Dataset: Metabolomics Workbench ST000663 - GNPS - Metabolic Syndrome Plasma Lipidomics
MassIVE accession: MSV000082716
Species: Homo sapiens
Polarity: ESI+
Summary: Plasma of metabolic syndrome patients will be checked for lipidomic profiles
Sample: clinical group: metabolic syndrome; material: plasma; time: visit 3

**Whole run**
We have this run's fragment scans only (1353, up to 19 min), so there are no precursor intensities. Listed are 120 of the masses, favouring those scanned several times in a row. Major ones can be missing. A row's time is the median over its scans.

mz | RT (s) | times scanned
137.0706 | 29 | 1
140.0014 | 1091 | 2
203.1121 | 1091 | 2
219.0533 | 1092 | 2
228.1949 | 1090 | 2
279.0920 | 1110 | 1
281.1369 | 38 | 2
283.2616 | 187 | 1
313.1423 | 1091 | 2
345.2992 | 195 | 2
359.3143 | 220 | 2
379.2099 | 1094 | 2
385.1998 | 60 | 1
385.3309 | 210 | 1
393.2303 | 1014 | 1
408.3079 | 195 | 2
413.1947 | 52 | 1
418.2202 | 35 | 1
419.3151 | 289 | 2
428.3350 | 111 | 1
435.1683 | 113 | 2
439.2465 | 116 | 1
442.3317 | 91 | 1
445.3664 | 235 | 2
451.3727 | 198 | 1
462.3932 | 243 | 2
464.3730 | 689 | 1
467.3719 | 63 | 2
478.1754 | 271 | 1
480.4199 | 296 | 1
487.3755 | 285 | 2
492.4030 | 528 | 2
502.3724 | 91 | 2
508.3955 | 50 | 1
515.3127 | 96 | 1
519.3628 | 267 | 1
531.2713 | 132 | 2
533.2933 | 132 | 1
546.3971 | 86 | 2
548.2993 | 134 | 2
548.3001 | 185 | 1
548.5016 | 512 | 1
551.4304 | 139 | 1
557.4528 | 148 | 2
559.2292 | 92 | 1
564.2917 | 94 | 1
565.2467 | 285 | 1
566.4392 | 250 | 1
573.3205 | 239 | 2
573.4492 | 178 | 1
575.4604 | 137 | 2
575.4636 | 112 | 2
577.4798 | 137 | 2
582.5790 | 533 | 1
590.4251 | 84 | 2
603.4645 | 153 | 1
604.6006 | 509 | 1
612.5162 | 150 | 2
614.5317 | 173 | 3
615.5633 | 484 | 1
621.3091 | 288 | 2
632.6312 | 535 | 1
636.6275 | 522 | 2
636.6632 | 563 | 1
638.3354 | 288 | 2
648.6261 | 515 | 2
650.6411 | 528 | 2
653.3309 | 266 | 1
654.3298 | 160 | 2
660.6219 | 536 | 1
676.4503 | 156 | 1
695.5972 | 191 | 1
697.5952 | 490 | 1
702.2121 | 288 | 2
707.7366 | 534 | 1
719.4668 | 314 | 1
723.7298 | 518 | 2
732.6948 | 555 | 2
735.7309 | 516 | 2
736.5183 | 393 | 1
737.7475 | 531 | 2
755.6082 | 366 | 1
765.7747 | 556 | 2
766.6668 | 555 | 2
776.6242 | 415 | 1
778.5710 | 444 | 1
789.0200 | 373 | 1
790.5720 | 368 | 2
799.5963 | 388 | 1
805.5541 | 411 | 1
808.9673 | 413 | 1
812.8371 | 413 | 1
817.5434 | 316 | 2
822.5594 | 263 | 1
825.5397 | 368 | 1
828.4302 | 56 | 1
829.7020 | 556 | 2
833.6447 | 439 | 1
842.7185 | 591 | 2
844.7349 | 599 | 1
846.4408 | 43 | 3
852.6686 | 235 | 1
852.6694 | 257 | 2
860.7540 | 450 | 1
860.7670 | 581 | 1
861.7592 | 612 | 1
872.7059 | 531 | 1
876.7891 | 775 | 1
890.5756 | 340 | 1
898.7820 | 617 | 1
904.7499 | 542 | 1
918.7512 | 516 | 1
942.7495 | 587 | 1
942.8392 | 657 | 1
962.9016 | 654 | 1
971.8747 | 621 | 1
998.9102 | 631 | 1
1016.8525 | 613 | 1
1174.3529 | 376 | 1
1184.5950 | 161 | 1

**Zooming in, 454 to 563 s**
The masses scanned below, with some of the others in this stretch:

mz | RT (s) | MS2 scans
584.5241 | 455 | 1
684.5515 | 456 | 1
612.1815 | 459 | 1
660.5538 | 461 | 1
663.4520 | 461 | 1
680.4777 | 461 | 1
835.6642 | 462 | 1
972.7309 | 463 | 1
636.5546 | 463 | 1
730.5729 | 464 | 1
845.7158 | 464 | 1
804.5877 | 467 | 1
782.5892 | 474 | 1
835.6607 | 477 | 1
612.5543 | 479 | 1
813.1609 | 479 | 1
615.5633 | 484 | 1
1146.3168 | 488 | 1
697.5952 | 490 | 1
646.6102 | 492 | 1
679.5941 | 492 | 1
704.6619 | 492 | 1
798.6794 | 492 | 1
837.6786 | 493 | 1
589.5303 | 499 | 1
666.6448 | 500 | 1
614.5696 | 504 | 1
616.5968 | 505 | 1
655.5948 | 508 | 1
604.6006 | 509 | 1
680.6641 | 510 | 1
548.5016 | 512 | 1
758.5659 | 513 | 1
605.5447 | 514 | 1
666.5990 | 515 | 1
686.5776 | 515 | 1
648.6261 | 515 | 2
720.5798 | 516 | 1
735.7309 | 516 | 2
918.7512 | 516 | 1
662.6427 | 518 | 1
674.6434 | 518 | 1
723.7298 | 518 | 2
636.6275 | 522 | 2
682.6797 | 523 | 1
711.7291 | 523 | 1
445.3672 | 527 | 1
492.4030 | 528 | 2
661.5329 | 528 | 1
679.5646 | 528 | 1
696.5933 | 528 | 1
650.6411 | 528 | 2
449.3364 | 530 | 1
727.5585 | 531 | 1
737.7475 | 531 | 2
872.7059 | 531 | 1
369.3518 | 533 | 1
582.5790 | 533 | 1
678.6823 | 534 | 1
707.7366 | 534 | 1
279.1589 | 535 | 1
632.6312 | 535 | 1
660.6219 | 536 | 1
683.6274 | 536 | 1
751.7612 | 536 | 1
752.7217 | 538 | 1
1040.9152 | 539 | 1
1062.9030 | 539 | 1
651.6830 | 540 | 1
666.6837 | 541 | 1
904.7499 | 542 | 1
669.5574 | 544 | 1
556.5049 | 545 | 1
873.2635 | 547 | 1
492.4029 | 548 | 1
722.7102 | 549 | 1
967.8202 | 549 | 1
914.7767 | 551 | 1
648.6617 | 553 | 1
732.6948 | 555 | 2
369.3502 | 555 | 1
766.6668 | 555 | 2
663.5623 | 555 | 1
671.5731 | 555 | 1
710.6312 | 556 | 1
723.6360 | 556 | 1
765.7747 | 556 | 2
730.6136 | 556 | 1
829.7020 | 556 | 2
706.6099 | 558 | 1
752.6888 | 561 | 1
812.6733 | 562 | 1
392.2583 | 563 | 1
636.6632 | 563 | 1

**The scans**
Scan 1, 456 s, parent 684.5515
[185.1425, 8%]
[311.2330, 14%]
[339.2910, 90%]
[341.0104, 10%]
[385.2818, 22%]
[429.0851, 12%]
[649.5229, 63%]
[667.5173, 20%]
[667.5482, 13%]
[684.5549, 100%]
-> The ion is C43H74NO5+. Likely class: Glycerolipids.
Peak formulas, by exact mass:
  339.2910 C21H39O3+
  649.5229 C43H69O4+ (loss of H2O + NH3)
  684.5549 C43H74NO5+ precursor

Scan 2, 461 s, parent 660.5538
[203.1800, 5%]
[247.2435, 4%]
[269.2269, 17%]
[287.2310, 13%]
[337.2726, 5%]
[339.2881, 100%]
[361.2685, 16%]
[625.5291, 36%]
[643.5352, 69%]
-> The ion is C41H74NO5+. This scan alone may not settle the call.

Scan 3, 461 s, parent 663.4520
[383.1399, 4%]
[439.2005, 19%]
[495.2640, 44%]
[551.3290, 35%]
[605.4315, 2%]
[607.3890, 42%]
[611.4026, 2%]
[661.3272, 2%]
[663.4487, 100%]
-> C42H63O4P, seen as [M+H]+. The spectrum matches Tris(2,4-di-tert-butylphenyl)phosphate, CC(C)(C)c1ccc(OP(=O)(Oc2ccc(C(C)(C)C)cc2C(C)(C)C)Oc2ccc(C(C)(C)C)cc2C(C)(C)C)c(C(C)(C)C)c1 (MSI level 2). Belongs to Organic acids and derivatives > Organic phosphoric acids and derivatives.
Peak formulas, by exact mass:
  383.1399 C22H24O4P+
  439.2005 C26H32O4P+
  495.2640 C30H40O4P+
  551.3290 C34H48O4P+
  607.3890 C38H56O4P+ (loss of C4H8)
  663.4487 C42H64O4P+ precursor

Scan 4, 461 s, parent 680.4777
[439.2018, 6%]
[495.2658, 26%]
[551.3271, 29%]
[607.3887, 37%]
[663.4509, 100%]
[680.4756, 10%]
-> Comes out with scan 3, and together they fit one molecule, C42H63O4P, as [M+H]+ there and [M+NH4]+ here. Likely Tris(2,4-di-tert-butylphenyl)phosphate, CC(C)(C)c1ccc(OP(=O)(Oc2ccc(C(C)(C)C)cc2C(C)(C)C)Oc2ccc(C(C)(C)C)cc2C(C)(C)C)c(C(C)(C)C)c1 or a close isomer (C42H63O4P, [M+NH4]+). Likely class: Organic phosphoric acids and derivatives.
Peak formulas, by exact mass:
  439.2018 C26H32O4P+
  495.2658 C30H40O4P+
  551.3271 C34H48O4P+
  607.3887 C38H56O4P+ (loss of C4H11N)
  663.4509 C42H64O4P+ (loss of NH3)
  680.4756 C42H67NO4P+ precursor
Structure candidates for C42H63O4P [M+NH4]+, most likely first:
  Tris(2,4-di-tert-butylphenyl)phosphate, CC(C)(C)c1ccc(OP(=O)(Oc2ccc(C(C)(C)C)cc2C(C)(C)C)Oc2ccc(C(C)(C)C)cc2C(C)(C)C)c(C(C)(C)C)c1: 39%
  tris(3,5-ditert-butylphenyl) phosphate, CC(C)(C)c1cc(OP(=O)(Oc2cc(C(C)(C)C)cc(C(C)(C)C)c2)Oc2cc(C(C)(C)C)cc(C(C)(C)C)c2)cc(C(C)(C)C)c1: 4%
  other: 57%

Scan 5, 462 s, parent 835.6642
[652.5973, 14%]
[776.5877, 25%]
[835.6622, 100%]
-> Tentative composition C47H93N2NaO6P+.

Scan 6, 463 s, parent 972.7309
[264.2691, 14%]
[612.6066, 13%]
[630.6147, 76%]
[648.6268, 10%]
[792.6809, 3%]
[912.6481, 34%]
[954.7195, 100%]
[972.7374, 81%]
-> Tentatively the lipid Hex2Cer 42:2;O2 (C54H101NO13, [M+H]+).
Peak formulas, by exact mass:
  264.2691 C18H34N+
  612.6066 C42H78NO+
  630.6147 C42H80NO2+
  648.6268 C42H82NO3+
  912.6481 C51H92O13+•
  954.7195 C54H100NO12+ (loss of H2O)
  972.7374 C54H102NO13+ precursor

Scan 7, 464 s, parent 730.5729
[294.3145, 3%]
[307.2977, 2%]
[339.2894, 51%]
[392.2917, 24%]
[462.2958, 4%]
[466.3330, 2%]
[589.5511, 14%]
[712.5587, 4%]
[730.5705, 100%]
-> Tentatively the lipid PE O-36:2 (C41H80NO7P, [M+H]+).
Peak formulas, by exact mass:
  294.3145 C20H40N+
  307.2977 C21H39O+
  339.2894 C21H39O3+
  392.2917 C20H43NO4P+
  462.2958 C23H45NO6P+
  730.5705 C41H81NO7P+ precursor

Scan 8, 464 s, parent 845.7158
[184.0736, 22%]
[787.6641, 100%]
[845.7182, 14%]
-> Tentative composition C48H97N2O9+. Another ion of the same compound would help confirm this.
Peak formulas, by exact mass:
  787.6641 C46H91O9+ (loss of C2H6N2)
  845.7182 C48H97N2O9+ precursor

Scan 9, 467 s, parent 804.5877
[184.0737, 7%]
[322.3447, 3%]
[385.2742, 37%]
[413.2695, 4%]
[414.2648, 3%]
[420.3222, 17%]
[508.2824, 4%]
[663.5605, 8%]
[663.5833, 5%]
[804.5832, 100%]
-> Level 3: C47H82NO7P | [M+H]+ | PE O-42:7 or isomer. Belongs to ether phosphatidylethanolamine.
Peak formulas, by exact mass:
  184.0737 C5H15NO4P+
  385.2742 C25H37O3+
  420.3222 C22H47NO4P+
  804.5832 C47H83NO7P+ precursor

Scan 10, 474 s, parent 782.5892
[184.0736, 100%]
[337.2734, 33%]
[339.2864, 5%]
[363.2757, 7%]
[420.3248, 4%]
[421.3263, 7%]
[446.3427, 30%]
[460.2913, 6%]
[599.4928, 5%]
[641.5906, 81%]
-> Tentatively the lipid PE O-40:5 (C45H82NO7P, [M+H]+). The selected precursor is its M+2 isotope peak.

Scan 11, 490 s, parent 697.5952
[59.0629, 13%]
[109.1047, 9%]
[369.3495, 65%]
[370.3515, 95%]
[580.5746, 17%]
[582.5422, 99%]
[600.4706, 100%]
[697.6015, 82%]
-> Tentative composition C45H78NO4+. The selected precursor is its M+1 isotope peak.

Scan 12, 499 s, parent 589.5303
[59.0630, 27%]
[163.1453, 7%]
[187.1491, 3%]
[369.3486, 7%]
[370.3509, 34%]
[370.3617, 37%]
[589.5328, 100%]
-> Tentative composition C37H69N2O3+. Another ion of the same compound would help confirm this.

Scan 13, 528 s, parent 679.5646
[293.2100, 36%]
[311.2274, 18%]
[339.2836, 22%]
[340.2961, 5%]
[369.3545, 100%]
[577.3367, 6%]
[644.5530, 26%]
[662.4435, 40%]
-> Tentative composition C45H75O4+. This scan alone may not settle the call.

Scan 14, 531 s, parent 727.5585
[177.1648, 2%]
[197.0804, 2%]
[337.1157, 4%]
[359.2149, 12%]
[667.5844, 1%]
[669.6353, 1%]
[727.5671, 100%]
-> The ion is C47H76NaO4+. Another ion of the same compound would help confirm this.

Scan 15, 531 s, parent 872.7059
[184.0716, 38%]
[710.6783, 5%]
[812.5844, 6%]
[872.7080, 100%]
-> Tentative composition C50H99NO8P+.

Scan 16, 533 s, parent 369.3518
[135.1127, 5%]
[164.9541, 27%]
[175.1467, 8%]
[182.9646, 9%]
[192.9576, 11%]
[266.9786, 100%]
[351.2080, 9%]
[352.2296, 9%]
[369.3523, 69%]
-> Tentative composition C27H45+. This scan alone may not settle the call. Some main peaks are unassigned, so the spectrum may be mixed.

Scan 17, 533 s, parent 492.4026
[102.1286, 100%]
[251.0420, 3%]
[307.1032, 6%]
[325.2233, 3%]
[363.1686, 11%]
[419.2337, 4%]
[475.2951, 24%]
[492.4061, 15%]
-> Fragments with one fitting formula: 102.1286 C6H16N+. Formula candidates: C30H54NO4+, score 0.31.

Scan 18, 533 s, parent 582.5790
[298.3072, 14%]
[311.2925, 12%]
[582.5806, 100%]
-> The ion is C37H76NO3+. This scan alone may not settle the call.

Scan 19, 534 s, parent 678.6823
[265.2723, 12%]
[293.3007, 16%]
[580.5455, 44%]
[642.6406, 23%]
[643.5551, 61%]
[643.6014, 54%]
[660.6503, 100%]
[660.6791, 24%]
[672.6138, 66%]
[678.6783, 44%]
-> Likely inorganic or metal-containing ion.

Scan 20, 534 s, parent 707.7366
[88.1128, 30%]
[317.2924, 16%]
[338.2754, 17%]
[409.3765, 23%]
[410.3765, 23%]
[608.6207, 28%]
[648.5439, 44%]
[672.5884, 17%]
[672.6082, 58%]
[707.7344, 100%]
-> Fragments with one fitting formula: 88.1128 C5H14N+.

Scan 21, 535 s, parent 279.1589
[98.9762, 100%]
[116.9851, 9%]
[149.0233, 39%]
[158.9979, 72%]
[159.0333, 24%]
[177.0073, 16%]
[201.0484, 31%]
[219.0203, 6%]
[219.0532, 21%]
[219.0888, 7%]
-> Probably not a sample metabolite as such: calcium adduct ion, CaC10H27N2O4+.

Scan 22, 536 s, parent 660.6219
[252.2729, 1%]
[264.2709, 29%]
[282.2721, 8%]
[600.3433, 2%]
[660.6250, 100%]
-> Tentative composition C43H82NO3+. This scan alone may not settle the call.

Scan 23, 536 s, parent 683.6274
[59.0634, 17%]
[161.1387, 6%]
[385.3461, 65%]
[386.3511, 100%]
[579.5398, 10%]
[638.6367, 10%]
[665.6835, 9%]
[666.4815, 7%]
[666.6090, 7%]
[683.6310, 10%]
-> Tentative composition C41H83N2O5+. Another ion of the same compound would help confirm this.

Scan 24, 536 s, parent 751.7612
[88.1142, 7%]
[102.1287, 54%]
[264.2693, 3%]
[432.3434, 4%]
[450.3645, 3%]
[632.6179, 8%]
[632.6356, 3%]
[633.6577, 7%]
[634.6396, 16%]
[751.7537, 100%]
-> Fragments with one fitting formula: 102.1287 C6H16N+. Formula candidates: C48H99N2O3+, score 0.24.

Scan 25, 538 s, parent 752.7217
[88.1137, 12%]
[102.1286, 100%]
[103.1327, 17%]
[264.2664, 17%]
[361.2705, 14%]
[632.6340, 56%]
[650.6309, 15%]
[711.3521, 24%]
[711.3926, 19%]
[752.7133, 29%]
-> Fragments with one fitting formula: 102.1286 C6H16N+. Formula candidates: C51H94NO2+, score 0.26.

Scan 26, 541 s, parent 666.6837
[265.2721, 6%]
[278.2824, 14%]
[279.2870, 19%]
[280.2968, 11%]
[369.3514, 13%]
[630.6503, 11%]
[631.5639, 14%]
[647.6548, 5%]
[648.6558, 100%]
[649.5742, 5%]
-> Likely inorganic or metal-containing ion. This scan alone may not settle the call.

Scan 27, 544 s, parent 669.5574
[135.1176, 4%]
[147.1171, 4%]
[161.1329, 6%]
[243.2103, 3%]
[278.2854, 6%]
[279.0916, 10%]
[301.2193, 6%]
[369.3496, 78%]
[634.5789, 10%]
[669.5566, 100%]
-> Fragments with one fitting formula: 161.1329 C12H17+, 147.1171 C11H15+.

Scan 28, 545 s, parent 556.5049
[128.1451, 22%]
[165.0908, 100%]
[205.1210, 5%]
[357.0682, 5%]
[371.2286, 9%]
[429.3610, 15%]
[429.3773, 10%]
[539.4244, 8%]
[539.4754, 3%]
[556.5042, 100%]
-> Formula candidates: C37H66NO2+, score 0.59; C32H66N3O4+, score 0.16. The first would be C37H65NO2 as [M+H]+. Under C37H66NO2+: peaks explained: 205.1210 C13H17O2+, 165.0908 C10H13O2+.

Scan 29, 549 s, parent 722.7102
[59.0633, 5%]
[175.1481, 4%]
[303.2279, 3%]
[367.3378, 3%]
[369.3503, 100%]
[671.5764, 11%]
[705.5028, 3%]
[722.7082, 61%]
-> Formula candidates: C50H92NO+, score 0.22.

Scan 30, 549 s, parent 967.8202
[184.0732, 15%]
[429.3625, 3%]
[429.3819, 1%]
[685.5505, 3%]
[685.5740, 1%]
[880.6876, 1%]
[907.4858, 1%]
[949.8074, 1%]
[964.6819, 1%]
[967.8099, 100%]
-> Tentative composition C57H112N2O7P+. This scan alone may not settle the call.
Peak formulas, by exact mass:
  184.0732 C5H15NO4P+
  685.5505 C40H78O6P+
  949.8074 C57H110N2O6P+ (loss of H2O)
  967.8099 C57H112N2O7P+ precursor

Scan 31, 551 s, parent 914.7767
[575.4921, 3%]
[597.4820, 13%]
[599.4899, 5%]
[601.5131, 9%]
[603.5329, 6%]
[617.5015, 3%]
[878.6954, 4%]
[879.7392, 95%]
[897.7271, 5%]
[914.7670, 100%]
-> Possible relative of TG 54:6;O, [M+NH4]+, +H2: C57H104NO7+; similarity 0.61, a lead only.

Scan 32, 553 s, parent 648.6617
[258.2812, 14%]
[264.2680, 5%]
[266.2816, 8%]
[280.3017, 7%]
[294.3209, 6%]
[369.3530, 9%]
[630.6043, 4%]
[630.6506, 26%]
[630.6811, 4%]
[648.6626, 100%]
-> Tentative composition C43H86NO2+.

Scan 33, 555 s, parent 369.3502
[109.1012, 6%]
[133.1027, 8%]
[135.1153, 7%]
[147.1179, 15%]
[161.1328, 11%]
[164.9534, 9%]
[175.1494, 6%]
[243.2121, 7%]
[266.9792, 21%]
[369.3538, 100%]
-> The ion is C27H45+. Possibly formed in the source.

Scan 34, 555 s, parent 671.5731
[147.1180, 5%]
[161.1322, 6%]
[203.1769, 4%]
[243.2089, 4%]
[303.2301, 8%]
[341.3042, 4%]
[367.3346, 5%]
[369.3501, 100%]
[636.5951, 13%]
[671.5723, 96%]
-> Likely the lipid CE 20:5 (C47H74O2, [M+H]+).
Peak formulas, by exact mass:
  161.1322 C12H17+
  303.2301 C20H31O2+
  367.3346 C27H43+
  369.3501 C27H45+
  671.5723 C47H75O2+ precursor

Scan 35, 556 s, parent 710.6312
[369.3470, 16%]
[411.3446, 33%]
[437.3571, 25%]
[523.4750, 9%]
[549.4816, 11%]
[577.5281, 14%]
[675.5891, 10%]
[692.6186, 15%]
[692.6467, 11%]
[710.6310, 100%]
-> The ion is C43H84NO6+. This scan alone may not settle the call.

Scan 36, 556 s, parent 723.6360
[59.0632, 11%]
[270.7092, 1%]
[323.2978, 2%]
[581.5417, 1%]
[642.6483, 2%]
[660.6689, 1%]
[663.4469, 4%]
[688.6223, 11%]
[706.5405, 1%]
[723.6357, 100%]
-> Tentative composition C47H83N2O3+. Another ion of the same compound would help confirm this.

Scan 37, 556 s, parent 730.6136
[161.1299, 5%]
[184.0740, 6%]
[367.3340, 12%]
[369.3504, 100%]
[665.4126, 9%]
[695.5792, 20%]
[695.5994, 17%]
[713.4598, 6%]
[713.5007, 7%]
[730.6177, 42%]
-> Tentatively the lipid CE 22:6;O (C49H76O3, [M+NH4]+). This scan alone may not settle the call.
Peak formulas, by exact mass:
  367.3340 C27H43+
  369.3504 C27H45+
  695.5792 C49H75O2+ (loss of H2O + NH3)
  695.5994 C49H77NO+•
  730.6177 C49H80NO3+ precursor

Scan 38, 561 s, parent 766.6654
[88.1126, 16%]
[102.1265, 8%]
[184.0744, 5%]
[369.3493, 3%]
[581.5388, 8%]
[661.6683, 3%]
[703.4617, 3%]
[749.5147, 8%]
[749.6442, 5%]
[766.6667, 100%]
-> Neutral losses: NH3 to 749.6442. Fragments with one fitting formula: 88.1126 C5H14N+.

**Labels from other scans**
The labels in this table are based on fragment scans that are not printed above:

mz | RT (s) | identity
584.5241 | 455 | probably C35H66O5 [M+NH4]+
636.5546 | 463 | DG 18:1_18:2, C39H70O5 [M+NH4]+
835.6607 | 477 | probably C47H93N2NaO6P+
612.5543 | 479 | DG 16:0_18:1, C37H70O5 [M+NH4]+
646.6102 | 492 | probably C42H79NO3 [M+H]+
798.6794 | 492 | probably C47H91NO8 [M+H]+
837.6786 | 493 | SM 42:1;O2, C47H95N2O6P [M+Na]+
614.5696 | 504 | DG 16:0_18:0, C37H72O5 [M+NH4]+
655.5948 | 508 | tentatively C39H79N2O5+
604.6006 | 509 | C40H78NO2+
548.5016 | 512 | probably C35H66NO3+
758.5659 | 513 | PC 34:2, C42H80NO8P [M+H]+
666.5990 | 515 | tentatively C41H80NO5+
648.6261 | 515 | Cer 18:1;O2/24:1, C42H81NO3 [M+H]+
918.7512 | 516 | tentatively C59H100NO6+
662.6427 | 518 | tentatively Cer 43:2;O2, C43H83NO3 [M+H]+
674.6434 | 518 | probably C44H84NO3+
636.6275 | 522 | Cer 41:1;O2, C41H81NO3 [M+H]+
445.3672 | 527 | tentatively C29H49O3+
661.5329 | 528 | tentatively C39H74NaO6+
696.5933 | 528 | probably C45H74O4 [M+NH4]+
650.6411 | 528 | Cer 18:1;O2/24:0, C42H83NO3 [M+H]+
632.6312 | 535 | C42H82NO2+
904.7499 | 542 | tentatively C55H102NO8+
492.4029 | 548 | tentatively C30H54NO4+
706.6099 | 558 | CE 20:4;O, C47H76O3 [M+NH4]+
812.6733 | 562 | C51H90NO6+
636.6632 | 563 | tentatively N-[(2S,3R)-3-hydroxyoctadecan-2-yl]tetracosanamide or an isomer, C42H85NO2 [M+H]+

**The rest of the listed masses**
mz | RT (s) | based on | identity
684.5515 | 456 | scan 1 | C43H74NO5+
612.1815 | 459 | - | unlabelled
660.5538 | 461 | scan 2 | probably C41H74NO5+
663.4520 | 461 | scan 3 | putatively Tris(2,4-di-tert-butylphenyl)phosphate, C42H63O4P [M+H]+, usually a lab contaminant
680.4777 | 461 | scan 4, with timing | probably [M+NH4]+ of the molecule that gives 663.4520 (putatively Tris(2,4-di-tert-butylphenyl)phosphate), usually a lab contaminant
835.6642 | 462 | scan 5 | tentatively C47H93N2NaO6P+
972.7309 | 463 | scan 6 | tentatively Hex2Cer 42:2;O2, C54H101NO13 [M+H]+
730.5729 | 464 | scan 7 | tentatively PE O-36:2, C41H80NO7P [M+H]+
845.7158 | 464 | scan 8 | tentatively C48H97N2O9+
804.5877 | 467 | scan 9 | tentatively PE O-42:7 or an isomer, C47H82NO7P [M+H]+
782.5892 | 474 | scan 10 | perhaps an isotope peak of C45H83NO7P+
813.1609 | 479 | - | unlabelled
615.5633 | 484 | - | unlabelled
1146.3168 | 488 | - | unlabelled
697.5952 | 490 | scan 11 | perhaps an isotope peak of C45H78NO4+
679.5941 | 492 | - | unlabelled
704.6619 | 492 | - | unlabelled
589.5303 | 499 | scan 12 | tentatively C37H69N2O3+
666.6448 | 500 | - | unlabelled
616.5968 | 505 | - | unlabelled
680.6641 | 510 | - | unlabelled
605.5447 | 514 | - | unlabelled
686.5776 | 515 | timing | probably [M+K]+ of the molecule that gives 648.6261 (Cer 18:1;O2/24:1)
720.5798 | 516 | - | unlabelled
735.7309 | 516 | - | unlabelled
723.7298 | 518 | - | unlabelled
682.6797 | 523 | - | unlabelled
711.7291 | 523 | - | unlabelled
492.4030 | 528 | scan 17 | unlabelled
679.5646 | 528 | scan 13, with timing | probably [M+H]+ of the molecule that gives 696.5933 (C45H74O4)
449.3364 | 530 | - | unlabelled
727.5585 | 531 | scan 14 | probably C47H76NaO4+
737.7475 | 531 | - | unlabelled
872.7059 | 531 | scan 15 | tentatively C50H99NO8P+
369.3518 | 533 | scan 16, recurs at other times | tentatively C27H45+ (the spectrum may be mixed) (perhaps background, or a peak's tail)
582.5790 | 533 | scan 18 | probably C37H76NO3+
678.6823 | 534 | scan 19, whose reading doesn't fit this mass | unlabelled
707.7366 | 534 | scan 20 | unlabelled
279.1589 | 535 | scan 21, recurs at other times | probably a calcium adduct ion (perhaps background, or a peak's tail)
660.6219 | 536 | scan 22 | tentatively C43H82NO3+
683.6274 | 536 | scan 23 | tentatively C41H83N2O5+
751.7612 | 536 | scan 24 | unlabelled
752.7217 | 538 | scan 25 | unlabelled
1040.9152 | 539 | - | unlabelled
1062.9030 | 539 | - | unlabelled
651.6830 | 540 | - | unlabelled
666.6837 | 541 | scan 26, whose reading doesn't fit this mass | unlabelled
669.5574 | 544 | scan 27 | unlabelled
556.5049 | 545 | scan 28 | unlabelled
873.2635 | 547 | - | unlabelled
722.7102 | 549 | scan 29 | unlabelled
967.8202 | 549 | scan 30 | tentatively C57H112N2O7P+
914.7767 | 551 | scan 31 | unlabelled
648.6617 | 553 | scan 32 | tentatively C43H86NO2+
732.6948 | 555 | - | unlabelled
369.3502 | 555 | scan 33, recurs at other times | probably C27H45+ (perhaps background, or a peak's tail)
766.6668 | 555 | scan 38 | unlabelled
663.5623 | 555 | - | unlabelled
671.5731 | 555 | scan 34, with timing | likely CE 20:5, C47H74O2 [M+H]+, though it may just be [M+H-H2O]+ of the molecule that gives 706.6099 (CE 20:4;O)
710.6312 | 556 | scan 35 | probably C43H84NO6+
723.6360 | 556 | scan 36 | tentatively C47H83N2O3+
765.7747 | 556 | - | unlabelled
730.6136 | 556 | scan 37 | tentatively CE 22:6;O, C49H76O3 [M+NH4]+
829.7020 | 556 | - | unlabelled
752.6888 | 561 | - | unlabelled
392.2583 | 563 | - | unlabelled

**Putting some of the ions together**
- At 461 s, 2 masses probably come from one molecule, putatively Tris(2,4-di-tert-butylphenyl)phosphate (C42H63O4P), usually a lab contaminant: 663.4520 [M+H]+ and 680.4777 [M+NH4]+.
- At 515 s, 2 masses probably come from one molecule, Cer 18:1;O2/24:1 (C42H81NO3): 648.6261 [M+H]+ and 686.5776 [M+K]+.
- At 528 s, 2 masses probably come from one molecule, C45H74O4: 696.5933 [M+NH4]+ and 679.5646 [M+H]+.